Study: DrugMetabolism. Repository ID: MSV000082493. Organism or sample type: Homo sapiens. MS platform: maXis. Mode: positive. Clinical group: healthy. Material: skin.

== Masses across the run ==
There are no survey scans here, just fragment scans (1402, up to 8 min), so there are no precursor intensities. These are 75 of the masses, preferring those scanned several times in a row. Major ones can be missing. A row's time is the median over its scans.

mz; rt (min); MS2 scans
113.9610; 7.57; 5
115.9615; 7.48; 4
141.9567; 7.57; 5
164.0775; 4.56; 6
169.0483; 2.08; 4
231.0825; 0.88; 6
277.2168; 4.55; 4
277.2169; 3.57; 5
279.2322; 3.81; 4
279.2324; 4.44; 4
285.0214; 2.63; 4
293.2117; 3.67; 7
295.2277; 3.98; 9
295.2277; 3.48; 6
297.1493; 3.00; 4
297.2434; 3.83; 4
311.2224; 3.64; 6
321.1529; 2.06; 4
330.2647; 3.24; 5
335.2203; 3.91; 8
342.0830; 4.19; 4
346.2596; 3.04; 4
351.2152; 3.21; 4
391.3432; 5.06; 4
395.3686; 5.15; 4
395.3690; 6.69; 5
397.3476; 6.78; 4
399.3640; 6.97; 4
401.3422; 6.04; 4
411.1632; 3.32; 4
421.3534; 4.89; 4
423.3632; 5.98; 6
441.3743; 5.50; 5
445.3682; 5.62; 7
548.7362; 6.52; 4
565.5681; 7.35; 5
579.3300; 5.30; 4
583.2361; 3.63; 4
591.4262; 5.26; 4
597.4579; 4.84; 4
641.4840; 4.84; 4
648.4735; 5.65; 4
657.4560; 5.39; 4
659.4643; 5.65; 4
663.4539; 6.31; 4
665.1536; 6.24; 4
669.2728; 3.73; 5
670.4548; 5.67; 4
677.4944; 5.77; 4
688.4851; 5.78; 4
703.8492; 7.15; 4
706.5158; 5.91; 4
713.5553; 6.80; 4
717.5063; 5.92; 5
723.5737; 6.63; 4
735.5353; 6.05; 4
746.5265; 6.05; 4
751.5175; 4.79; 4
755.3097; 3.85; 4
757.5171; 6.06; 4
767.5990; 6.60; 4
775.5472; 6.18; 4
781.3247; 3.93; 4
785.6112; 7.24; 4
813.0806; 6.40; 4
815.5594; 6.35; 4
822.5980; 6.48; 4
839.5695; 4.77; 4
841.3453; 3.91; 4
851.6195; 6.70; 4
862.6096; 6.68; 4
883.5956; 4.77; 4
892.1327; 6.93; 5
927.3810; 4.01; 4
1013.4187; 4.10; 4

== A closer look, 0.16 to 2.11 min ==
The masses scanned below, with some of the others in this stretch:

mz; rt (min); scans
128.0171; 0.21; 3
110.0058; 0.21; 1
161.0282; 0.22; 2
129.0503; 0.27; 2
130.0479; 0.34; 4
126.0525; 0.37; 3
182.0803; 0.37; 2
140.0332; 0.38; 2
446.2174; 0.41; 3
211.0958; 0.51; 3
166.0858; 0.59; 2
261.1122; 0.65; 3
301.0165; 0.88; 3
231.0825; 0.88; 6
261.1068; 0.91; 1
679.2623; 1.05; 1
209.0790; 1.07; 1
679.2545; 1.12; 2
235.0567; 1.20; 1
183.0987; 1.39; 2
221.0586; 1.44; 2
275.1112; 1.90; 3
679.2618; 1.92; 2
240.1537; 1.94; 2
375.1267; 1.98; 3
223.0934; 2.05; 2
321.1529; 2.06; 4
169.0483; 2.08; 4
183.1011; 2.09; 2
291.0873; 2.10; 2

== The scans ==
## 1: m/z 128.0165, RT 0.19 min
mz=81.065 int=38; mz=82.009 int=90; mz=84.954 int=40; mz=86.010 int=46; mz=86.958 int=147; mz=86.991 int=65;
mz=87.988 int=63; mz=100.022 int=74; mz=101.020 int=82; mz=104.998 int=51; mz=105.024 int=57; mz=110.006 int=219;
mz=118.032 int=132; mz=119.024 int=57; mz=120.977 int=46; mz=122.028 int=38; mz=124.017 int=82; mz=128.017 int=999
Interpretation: C5H6NOS+; most likely C5H5NOS as [M+H]+. No structure assigned.

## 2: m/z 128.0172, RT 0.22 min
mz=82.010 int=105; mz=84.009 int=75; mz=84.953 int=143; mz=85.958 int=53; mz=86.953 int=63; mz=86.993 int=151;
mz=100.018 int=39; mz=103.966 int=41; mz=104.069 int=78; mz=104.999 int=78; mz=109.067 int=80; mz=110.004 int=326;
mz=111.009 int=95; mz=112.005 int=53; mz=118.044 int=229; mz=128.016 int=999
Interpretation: Composition C5H6NOS+; not identified further. This scan alone may not settle the call.

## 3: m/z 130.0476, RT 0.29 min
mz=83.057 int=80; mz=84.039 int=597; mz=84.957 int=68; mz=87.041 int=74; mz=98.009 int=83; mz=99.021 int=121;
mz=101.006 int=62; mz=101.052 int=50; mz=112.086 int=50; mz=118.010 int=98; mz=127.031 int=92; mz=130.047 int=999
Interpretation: Composition C3H9NNaO3+; not identified further. This scan alone may not settle the call.

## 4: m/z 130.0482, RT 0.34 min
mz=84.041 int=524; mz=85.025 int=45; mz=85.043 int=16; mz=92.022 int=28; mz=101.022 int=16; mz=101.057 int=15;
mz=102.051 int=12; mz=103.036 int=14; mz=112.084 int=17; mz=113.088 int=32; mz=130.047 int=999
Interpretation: Composition C3H9NNaO3+; not identified further. This scan alone may not settle the call. (p = 0.94).
Annotated peaks: 130.047 = C3H9NNaO3+ precursor; 85.025 = C2H6NaO2+ (CH3NO lost); 84.041 = C2H7NNaO+ (CH2O2 lost)

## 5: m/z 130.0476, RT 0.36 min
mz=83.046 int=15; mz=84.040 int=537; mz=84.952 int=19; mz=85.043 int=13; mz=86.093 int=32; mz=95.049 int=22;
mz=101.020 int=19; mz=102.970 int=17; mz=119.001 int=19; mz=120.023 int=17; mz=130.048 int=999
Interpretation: Composition C3H9NNaO3+; not identified further. This scan alone may not settle the call. (p = 0.94).
Annotated peaks: 130.048 = C3H9NNaO3+ precursor; 84.040 = C2H7NNaO+ (CH2O2 lost)

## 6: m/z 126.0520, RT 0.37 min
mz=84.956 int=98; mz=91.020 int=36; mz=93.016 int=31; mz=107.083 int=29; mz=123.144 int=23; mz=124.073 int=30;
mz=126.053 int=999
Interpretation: Ion formula probably C4H9NNaO2+. Another ion of the same compound would help confirm this.

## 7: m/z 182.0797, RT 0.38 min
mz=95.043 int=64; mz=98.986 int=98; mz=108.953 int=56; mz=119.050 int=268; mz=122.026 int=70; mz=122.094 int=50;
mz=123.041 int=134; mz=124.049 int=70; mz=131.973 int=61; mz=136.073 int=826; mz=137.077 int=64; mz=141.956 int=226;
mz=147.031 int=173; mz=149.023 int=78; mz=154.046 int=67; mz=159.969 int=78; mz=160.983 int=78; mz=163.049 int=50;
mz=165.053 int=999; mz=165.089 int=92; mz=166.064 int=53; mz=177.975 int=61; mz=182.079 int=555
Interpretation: Composition C9H12NO3+; not identified further. This scan alone may not settle the call.

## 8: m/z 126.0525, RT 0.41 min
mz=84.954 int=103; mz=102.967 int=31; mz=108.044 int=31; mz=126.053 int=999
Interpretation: Ion formula probably C4H9NNaO2+. Another ion of the same compound would help confirm this.

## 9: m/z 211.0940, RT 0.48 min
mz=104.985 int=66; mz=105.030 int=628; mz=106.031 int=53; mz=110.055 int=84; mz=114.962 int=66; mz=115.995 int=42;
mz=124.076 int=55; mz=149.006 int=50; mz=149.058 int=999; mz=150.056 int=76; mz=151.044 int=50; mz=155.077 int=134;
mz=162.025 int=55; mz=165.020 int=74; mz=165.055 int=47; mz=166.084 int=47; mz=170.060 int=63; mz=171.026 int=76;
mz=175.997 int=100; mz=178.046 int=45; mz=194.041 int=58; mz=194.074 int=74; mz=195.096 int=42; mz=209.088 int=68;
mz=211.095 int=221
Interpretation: [M+H]+ of C11H14O4, probably 2-(2-Hydroxyethoxy)ethyl benzoate, O=C(OCCOCCO)c1ccccc1. (p = 0.76). Class: Benzene and substituted derivatives. This scan alone may not settle the call.
Annotated peaks: 211.095 = C11H15O4+ precursor; 165.055 = C9H9O3+ (C2H6O lost); 149.058 = C9H9O2+ (C2H6O2 lost)
Ranked candidates for C11H14O4 [M+H]+: 2-(2-Hydroxyethoxy)ethyl benzoate, O=C(OCCOCCO)c1ccccc1: 0.76; something else: 0.24

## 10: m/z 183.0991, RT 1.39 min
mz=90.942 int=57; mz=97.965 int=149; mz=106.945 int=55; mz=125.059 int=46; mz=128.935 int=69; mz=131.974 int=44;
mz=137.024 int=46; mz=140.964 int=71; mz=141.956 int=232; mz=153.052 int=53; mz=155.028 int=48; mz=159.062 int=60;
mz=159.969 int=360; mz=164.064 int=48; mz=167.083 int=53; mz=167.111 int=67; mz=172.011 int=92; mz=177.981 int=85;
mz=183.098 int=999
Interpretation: Reads as inorganic or metal-containing ion. This scan alone may not settle the call. (p = 0.77)

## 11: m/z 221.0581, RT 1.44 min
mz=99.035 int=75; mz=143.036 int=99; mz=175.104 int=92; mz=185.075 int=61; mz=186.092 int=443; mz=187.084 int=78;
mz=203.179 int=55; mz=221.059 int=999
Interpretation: Composition C10H10ClN4+; not identified further. This scan alone may not settle the call.

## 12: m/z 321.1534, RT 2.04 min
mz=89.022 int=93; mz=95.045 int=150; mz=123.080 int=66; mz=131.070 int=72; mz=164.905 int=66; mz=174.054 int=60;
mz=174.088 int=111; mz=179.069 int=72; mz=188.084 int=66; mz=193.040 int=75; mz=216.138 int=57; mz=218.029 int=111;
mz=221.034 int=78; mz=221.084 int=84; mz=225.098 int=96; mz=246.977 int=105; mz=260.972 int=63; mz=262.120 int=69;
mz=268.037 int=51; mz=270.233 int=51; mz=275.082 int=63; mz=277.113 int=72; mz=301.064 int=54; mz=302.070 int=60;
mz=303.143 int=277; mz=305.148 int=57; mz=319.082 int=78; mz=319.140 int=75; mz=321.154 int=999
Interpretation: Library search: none. Formula candidates: C15H21N4O4+, score 0.12. Losses from the precursor: H2O to 303.143. By mass alone: 89.022 C3H5O3+.

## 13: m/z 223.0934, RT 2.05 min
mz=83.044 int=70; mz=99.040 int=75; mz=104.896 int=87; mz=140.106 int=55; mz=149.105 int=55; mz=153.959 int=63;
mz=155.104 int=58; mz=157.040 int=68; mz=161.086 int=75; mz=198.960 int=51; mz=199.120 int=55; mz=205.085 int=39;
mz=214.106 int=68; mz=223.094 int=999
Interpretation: Ion formula probably C10H16NaO4+. This scan alone may not settle the call.

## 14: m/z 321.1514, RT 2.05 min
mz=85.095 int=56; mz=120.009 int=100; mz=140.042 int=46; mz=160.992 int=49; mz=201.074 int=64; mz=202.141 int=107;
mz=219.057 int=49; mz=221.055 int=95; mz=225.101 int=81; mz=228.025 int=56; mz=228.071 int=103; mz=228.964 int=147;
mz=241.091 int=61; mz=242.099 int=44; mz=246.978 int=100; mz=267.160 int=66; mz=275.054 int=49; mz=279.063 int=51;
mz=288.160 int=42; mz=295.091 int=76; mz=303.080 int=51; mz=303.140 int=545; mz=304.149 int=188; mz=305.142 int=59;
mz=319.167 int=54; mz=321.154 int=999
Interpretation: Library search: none. Formula: undetermined. Losses from the precursor: H2O to 303.140.

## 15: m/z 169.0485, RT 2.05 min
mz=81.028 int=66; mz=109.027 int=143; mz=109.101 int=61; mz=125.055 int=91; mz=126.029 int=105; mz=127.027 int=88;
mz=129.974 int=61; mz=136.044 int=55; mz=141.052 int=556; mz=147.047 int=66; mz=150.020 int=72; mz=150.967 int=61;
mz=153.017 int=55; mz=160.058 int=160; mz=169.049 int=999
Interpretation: Ion formula probably C8H9O4+.

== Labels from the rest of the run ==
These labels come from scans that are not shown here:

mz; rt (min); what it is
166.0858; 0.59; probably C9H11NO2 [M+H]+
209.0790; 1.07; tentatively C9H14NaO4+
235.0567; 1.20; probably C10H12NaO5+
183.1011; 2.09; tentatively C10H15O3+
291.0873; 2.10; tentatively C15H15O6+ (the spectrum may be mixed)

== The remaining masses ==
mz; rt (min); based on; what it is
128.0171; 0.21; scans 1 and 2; probably C5H5NOS [M+H]+
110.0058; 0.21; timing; probably [M+H-H2O]+ of the molecule that gives 128.0171 (C5H5NOS)
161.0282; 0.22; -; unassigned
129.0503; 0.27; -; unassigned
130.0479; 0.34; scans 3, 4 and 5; probably C3H9NNaO3+
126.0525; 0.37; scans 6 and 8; tentatively C4H9NNaO2+
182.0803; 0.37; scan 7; probably C9H12NO3+
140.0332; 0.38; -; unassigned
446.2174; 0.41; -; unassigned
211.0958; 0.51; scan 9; likely 2-(2-Hydroxyethoxy)ethyl benzoate, C11H14O4 [M+H]+, usually a lab contaminant
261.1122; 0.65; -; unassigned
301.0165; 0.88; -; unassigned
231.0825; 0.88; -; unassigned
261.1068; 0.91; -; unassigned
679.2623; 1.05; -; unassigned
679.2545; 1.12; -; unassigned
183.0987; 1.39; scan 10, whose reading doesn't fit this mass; unassigned
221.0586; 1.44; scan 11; probably C10H10ClN4+
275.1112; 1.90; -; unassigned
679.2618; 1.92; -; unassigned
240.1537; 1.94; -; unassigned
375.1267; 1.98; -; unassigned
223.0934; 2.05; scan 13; tentatively C10H16NaO4+
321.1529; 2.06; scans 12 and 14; unassigned
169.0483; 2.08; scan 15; tentatively C8H9O4+

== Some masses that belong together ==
- At 0.21 min, 2 masses probably come from one molecule, C5H5NOS: 128.0171 [M+H]+ and 110.0058 [M+H-H2O]+.